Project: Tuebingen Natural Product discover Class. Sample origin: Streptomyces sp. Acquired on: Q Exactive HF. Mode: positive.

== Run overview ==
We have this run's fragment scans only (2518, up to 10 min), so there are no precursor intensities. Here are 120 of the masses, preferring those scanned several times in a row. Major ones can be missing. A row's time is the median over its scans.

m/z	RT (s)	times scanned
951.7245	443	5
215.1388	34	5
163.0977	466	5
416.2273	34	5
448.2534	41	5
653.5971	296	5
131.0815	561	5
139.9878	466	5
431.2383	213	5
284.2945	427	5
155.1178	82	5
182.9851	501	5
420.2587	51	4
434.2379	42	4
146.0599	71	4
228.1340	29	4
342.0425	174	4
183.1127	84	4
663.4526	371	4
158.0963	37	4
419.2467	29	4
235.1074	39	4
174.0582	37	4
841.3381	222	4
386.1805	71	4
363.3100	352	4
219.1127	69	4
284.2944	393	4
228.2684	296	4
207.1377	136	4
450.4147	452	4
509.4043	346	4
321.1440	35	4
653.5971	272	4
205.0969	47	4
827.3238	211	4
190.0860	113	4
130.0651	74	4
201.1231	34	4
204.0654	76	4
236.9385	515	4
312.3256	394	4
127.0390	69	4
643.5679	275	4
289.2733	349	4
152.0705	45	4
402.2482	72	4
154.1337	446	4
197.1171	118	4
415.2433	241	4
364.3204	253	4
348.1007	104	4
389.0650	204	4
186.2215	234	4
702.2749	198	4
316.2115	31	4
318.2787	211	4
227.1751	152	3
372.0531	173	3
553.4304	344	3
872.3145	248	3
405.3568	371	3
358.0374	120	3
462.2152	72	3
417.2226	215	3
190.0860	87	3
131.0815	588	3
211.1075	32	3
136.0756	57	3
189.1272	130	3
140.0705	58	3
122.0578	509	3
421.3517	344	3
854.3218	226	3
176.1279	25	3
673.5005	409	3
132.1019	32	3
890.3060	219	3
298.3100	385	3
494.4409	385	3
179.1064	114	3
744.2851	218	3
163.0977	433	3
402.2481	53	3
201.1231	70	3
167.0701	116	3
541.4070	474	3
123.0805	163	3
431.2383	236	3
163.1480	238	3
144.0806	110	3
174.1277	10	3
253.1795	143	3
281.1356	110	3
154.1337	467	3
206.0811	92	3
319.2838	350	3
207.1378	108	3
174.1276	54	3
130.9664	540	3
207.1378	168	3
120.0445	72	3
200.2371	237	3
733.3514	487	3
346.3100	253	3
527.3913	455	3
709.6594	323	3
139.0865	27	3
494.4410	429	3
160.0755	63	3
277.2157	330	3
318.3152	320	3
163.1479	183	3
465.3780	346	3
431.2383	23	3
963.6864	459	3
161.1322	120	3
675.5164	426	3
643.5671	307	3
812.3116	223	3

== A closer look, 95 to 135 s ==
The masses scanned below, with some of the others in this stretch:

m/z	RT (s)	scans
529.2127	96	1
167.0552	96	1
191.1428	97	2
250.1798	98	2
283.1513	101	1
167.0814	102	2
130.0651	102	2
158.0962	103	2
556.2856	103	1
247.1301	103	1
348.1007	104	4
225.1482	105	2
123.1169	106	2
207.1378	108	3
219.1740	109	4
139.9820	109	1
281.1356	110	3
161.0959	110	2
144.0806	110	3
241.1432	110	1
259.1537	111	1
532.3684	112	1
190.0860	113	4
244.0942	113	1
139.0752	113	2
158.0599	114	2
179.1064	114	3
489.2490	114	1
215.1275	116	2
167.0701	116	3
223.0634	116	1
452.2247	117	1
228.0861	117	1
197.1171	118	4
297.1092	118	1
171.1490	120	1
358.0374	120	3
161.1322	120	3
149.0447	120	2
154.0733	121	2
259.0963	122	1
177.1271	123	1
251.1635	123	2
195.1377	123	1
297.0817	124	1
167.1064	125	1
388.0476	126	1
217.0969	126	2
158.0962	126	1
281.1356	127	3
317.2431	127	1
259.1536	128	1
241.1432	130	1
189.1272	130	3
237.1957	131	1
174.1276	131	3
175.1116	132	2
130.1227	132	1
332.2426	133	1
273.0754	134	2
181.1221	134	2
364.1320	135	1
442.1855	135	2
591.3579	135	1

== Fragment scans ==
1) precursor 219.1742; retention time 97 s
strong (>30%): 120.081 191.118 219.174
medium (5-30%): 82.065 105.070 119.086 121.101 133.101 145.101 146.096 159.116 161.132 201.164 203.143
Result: Precursor loses H2O to 201.164. By mass alone: 161.132 C12H17+, 146.096 C10H12N+, 145.101 C11H13+, 133.101 C10H13+, 121.101 C9H13+, 119.086 C9H11+, 105.070 C8H9+. No formula scored well. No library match.

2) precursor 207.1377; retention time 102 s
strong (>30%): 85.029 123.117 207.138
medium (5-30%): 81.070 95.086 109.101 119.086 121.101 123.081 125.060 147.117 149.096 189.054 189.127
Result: Composition C13H19O2+; not identified further.
Peak formulas, by exact mass: 81.070 C6H9+ | 85.029 C4H5O2+ | 95.086 C7H11+ | 109.101 C8H13+ loss of C5H6O2 | 119.086 C9H11+ loss of C4H8O2 | 121.101 C9H13+ loss of C4H6O2 | 123.081 C8H11O+ loss of C5H8O | 123.117 C9H15+ loss of C4H4O2 | 125.060 C7H9O2+ loss of C6H10 | 147.117 C11H15+ loss of C2H4O2 | 149.096 C10H13O+ loss of C3H6O | 189.127 C13H17O+ loss of H2O | 207.138 C13H19O2+ (precursor)

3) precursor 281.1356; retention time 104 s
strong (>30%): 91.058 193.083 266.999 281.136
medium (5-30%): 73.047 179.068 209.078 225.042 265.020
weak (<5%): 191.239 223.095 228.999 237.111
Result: Likely siloxane background ion.

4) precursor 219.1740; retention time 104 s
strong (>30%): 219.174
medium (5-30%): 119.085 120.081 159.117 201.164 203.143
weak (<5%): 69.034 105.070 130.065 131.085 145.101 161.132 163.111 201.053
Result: Precursor loses H2O to 201.164, C4H8 to 163.111. By mass alone: 159.117 C12H15+, 145.101 C11H13+, 119.085 C9H11+, 105.070 C8H9+, 69.034 C4H5O+. No formula scored well. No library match.

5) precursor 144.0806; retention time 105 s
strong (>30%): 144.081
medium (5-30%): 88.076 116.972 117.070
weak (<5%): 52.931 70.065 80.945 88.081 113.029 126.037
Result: Composition C10H10N+; not identified further.

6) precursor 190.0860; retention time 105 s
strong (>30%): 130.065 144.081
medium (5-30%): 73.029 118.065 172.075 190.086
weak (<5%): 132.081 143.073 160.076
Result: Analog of Indolelactic acid (O=C(O)C(O)Cc1c[nH]c2ccccc12); mass difference -15.9949, -O. Ion C11H12NO2+, neutral C11H11NO2. The link is tentative.
Peak formulas, by exact mass: 118.065 C8H8N+ loss of C3H4O2 | 130.065 C9H8N+ loss of C2H4O2 | 132.081 C9H10N+ loss of C2H2O2 | 144.081 C10H10N+ loss of CH2O2 | 160.076 C10H10NO+ loss of CH2O | 172.075 C11H10NO+ loss of H2O | 190.086 C11H12NO2+ (precursor)

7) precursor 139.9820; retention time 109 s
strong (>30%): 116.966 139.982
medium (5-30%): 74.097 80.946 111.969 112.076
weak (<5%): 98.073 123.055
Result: Likely inorganic or metal-containing ion.

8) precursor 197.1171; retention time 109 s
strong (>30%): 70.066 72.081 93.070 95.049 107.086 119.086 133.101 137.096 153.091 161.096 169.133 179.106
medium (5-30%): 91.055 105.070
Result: Precursor loses H2O to 179.106, 2 H2O to 161.096, C2H4O2 to 137.096, CH2O2 + H2O to 133.101. By mass alone: 137.096 C9H13O+, 133.101 C10H13+, 119.086 C9H11+, 107.086 C8H11+, 105.070 C8H9+, 95.049 C6H7O+, 93.070 C7H9+, 91.055 C7H7+, 72.081 C4H10N+. Commonly read as 91.055 (benzyl or tropylium), though other structures fit. No formula scored well. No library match.

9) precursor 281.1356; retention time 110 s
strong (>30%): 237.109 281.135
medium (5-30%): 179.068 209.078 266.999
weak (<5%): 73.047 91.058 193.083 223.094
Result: Likely siloxane background ion. A better scan would help confirm this.

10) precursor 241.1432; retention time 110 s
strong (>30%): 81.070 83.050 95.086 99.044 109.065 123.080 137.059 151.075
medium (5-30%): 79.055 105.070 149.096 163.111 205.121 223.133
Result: Ion C13H21O4+, likely [M+H]+ of C13H20O4; structure open.
Ranked candidates for C13H20O4 [M+H]+: 0.45 tridecane-2,5,8,11-tetrone, CCC(=O)CCC(=O)CCC(=O)CCC(C)=O | 0.55 not listed
Peak formulas, by exact mass: 79.055 C6H7+ | 81.070 C6H9+ | 83.050 C5H7O+ | 95.086 C7H11+ | 99.044 C5H7O2+ | 105.070 C8H9+ | 109.065 C7H9O+ | 123.080 C8H11O+ | 137.059 C8H9O2+ | 149.096 C10H13O+ loss of C3H8O3 | 151.075 C9H11O2+ loss of C4H10O2 | 163.111 C11H15O+ loss of C2H6O3 | 223.133 C13H19O3+ loss of H2O

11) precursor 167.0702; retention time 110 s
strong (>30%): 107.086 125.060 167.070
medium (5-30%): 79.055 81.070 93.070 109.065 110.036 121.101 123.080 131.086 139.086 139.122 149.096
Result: Ion C9H11O3+, likely [M+H]+ of C9H10O3; structure open.
Peak formulas, by exact mass: 79.055 C6H7+ loss of C3H4O3 | 81.070 C6H9+ loss of C3H2O3 | 93.070 C7H9+ loss of C2H2O3 | 109.065 C7H9O+ loss of C2H2O2 | 110.036 C6H6O2+• | 123.080 C8H11O+ loss of CO2 | 125.060 C7H9O2+ loss of C2H2O | 167.070 C9H11O3+ (precursor)

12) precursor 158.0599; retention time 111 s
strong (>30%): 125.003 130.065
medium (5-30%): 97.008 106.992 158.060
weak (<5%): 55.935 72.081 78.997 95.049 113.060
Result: Tentatively Indole-3-acetic acid, O=C(O)Cc1c[nH]c2ccccc12 (C10H9NO2, [M+H-H2O]+).
Ranked candidates for C10H9NO2 [M+H-H2O]+: 0.59 Indole-3-acetic acid, O=C(O)Cc1c[nH]c2ccccc12 | 0.41 not listed
Peak formulas, by exact mass: 130.065 C9H8N+ loss of CO | 158.060 C10H8NO+ (precursor)

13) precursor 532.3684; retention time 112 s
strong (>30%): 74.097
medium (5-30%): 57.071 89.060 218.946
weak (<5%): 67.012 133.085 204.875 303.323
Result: By mass alone: 89.060 C4H9O2+, 74.097 C4H12N+. No formula scored well. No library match.

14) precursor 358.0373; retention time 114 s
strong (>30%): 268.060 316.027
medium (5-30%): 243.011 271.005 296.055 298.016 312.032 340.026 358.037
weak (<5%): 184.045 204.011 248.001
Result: Precursor loses C2H2O to 316.027, C2H4O2 to 298.016. Candidate ion formulas, none certain: C9H16N3O8S2+ 0.20. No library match.

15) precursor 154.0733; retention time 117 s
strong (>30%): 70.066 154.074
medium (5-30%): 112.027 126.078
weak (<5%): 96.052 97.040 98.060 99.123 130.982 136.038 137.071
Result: Precursor loses C3H6 to 112.027. By mass alone: 137.071 C7H9N2O+. No formula scored well. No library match.

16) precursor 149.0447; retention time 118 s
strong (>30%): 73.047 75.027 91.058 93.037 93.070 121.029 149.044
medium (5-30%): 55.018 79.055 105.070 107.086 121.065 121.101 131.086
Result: By mass alone: 79.055 C6H7+. No formula scored well. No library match.

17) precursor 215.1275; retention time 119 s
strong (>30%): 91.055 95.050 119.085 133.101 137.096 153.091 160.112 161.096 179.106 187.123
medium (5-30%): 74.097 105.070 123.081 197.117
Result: Ion C11H19O4+, likely [M+H]+ of C11H18O4; structure open.
Peak formulas, by exact mass: 91.055 C7H7+ | 95.050 C6H7O+ | 105.070 C8H9+ | 119.085 C9H11+ | 123.081 C8H11O+ loss of C3H8O3 | 133.101 C10H13+ | 137.096 C9H13O+ loss of C2H6O3 | 153.091 C9H13O2+ loss of C2H6O2 | 161.096 C11H13O+ loss of 3 H2O | 179.106 C11H15O2+ loss of 2 H2O | 197.117 C11H17O3+ loss of H2O

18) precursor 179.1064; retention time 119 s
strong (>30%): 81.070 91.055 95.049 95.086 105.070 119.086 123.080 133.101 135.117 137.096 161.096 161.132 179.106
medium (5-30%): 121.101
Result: Appears at about the same time as scan 17, and the two masses fit one molecule, C11H18O4, as [M+H]+ there and [M+H-2H2O]+ here. The ion is then C11H15O2+.
Peak formulas, by exact mass: 81.070 C6H9+ loss of C5H6O2 | 91.055 C7H7+ loss of C4H8O2 | 95.049 C6H7O+ loss of C5H8O | 95.086 C7H11+ loss of C4H4O2 | 105.070 C8H9+ loss of C3H6O2 | 119.086 C9H11+ loss of C2H4O2 | 121.101 C9H13+ loss of C2H2O2 | 123.080 C8H11O+ loss of C3H4O | 133.101 C10H13+ loss of CH2O2 | 135.117 C10H15+ loss of CO2 | 137.096 C9H13O+ loss of C2H2O | 161.096 C11H13O+ loss of H2O | 179.106 C11H15O2+ (precursor)

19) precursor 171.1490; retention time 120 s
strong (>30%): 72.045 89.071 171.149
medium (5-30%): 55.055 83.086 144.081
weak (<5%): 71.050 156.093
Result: Ion C9H19N2O+, likely [M+H]+ of C9H18N2O; structure open.
Ranked candidates for C9H18N2O [M+H]+: 0.28 3-Cyclohexyl-1,1-dimethylurea, CN(C)C(=O)NC1CCCCC1 | 0.72 not listed
Peak formulas, by exact mass: 55.055 C4H7+ | 72.045 C3H6NO+ loss of C6H13N | 83.086 C6H11+ loss of C3H8N2O | 89.071 C3H9N2O+ loss of C6H10 | 171.149 C9H19N2O+ (precursor)

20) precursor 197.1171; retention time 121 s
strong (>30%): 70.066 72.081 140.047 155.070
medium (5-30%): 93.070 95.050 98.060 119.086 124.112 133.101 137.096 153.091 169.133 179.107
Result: Appears at about the same time as scan 17, and the two masses fit one molecule, C11H18O4, as [M+H]+ there and [M+H-H2O]+ here. Without that clue: Precursor loses H2O to 179.107, C3H6 to 155.070, C2H4O2 to 137.096, CH2O2 + H2O to 133.101. By mass alone: 155.070 C8H11O3+, 137.096 C9H13O+, 133.101 C10H13+, 124.112 C8H14N+, 119.086 C9H11+, 95.050 C6H7O+, 93.070 C7H9+, 72.081 C4H10N+. No formula scored well. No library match.

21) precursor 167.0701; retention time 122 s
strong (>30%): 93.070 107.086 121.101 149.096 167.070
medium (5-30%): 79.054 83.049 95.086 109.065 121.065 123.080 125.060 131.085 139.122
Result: Ion C9H11O3+, likely [M+H]+ of C9H10O3; structure open.
Peak formulas, by exact mass: 79.054 C6H7+ loss of C3H4O3 | 83.049 C5H7O+ loss of C4H4O2 | 93.070 C7H9+ loss of C2H2O3 | 95.086 C7H11+ loss of C2O3 | 109.065 C7H9O+ loss of C2H2O2 | 121.065 C8H9O+ loss of CH2O2 | 123.080 C8H11O+ loss of CO2 | 125.060 C7H9O2+ loss of C2H2O | 167.070 C9H11O3+ (precursor)

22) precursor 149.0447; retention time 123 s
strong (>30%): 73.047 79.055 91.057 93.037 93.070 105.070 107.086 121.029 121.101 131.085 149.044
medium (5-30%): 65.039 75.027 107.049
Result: By mass alone: 79.055 C6H7+. No formula scored well. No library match.

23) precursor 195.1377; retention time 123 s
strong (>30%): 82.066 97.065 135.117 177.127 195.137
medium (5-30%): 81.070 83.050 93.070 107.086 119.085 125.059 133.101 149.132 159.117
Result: Ion C12H19O2+, likely [M+H]+ of C12H18O2; structure open.
Peak formulas, by exact mass: 81.070 C6H9+ | 83.050 C5H7O+ | 93.070 C7H9+ | 97.065 C6H9O+ loss of C6H10O | 107.086 C8H11+ loss of C4H8O2 | 119.085 C9H11+ loss of C3H8O2 | 125.059 C7H9O2+ loss of C5H10 | 133.101 C10H13+ loss of C2H6O2 | 135.117 C10H15+ loss of C2H4O2 | 149.132 C11H17+ loss of CH2O2 | 159.117 C12H15+ loss of 2 H2O | 177.127 C12H17O+ loss of H2O | 195.137 C12H19O2+ (precursor)

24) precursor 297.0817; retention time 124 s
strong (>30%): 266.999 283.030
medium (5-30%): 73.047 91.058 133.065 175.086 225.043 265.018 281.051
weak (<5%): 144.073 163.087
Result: Likely iron adduct ion: FeC10H25O4S+.

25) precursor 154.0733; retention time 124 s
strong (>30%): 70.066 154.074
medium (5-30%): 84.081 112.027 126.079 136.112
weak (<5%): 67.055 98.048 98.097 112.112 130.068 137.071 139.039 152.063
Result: Precursor loses C3H6 to 112.027. By mass alone: 84.081 C5H10N+. No formula scored well. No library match.

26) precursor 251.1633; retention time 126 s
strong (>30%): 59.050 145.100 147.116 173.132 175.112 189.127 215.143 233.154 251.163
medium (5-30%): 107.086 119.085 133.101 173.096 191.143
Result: Ion C15H23O3+, likely [M+H]+ of C15H22O3; structure open.
Peak formulas, by exact mass: 59.050 C3H7O+ | 107.086 C8H11+ | 119.085 C9H11+ | 133.101 C10H13+ | 147.116 C11H15+ | 173.096 C12H13O+ | 173.132 C13H17+ loss of C2H6O3 | 175.112 C12H15O+ loss of C3H8O2 | 189.127 C13H17O+ loss of C2H6O2 | 191.143 C13H19O+ loss of C2H4O2 | 215.143 C15H19O+ loss of 2 H2O | 233.154 C15H21O2+ loss of H2O | 251.163 C15H23O3+ (precursor)

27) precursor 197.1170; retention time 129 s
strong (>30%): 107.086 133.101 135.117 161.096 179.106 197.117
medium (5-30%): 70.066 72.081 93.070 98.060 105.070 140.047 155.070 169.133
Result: Appears at about the same time as scan 17, and together they fit one molecule, C11H18O4, as [M+H]+ there and [M+H-H2O]+ here. Going by this scan only: Precursor loses H2O to 179.106, 2 H2O to 161.096, C3H6 to 155.070, CH2O2 + H2O to 133.101. By mass alone: 155.070 C8H11O3+, 135.117 C10H15+, 133.101 C10H13+, 107.086 C8H11+, 105.070 C8H9+, 93.070 C7H9+, 72.081 C4H10N+. No formula scored well. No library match.

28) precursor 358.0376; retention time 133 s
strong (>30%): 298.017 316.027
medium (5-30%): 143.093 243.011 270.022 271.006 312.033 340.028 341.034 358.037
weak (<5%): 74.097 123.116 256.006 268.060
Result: Likely iron adduct ion: FeC16H16NO5+.

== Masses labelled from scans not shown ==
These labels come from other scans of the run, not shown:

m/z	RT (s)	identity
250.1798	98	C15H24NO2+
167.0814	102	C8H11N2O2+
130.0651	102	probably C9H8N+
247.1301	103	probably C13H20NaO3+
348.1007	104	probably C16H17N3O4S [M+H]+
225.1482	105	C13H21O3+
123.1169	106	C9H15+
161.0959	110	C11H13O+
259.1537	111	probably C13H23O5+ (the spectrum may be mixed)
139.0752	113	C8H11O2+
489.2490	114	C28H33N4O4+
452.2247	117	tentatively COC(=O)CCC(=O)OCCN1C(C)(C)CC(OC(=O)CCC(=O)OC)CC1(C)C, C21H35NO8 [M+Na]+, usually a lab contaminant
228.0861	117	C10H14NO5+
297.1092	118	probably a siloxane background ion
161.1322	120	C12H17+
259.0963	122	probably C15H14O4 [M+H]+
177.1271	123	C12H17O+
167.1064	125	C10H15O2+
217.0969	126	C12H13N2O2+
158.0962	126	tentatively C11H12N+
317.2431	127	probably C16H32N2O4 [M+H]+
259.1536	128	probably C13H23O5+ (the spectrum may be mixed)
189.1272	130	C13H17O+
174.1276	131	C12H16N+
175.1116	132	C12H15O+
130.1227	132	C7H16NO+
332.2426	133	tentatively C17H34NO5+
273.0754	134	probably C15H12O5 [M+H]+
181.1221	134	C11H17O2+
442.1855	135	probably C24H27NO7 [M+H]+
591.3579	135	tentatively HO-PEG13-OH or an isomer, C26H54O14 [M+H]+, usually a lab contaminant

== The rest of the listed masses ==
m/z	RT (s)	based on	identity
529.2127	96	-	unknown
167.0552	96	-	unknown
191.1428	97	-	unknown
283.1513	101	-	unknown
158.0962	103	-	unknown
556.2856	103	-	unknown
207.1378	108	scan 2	C13H19O2+
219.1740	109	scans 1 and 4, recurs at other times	unknown (perhaps background, or a peak's tail)
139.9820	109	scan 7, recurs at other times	probably an inorganic or metal-containing ion (perhaps background, or a peak's tail)
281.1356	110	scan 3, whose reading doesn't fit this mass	unknown
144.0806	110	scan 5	probably C10H10N+
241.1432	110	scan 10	probably C13H20O4 [M+H]+
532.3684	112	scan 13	unknown
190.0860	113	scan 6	C11H12NO2+
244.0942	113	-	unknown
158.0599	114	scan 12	tentatively Indole-3-acetic acid, C10H9NO2 [M+H-H2O]+
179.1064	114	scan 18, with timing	probably [M+H-2H2O]+ of the molecule that gives 215.1275 (C11H18O4)
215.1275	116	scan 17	probably C11H18O4 [M+H]+
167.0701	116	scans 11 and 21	probably C9H10O3 [M+H]+
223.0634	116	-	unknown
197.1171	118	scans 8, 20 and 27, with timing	probably [M+H-H2O]+ of the molecule that gives 215.1275 (C11H18O4)
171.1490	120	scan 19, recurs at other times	probably C9H18N2O [M+H]+ (perhaps background, or a peak's tail)
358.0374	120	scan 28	probably an iron adduct ion
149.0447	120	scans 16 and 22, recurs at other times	unknown (perhaps background, or a peak's tail)
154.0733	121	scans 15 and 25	unknown
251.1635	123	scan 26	probably C15H22O3 [M+H]+
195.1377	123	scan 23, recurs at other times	probably C12H18O2 [M+H]+ (perhaps background, or a peak's tail)
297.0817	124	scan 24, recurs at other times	probably an iron adduct ion (perhaps background, or a peak's tail)
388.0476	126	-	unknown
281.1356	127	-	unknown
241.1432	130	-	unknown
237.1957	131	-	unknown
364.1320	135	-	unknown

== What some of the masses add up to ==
- At 116 s, 3 masses probably come from one molecule, C11H18O4: 215.1275 [M+H]+, 197.1171 [M+H-H2O]+ and 179.1064 [M+H-2H2O]+.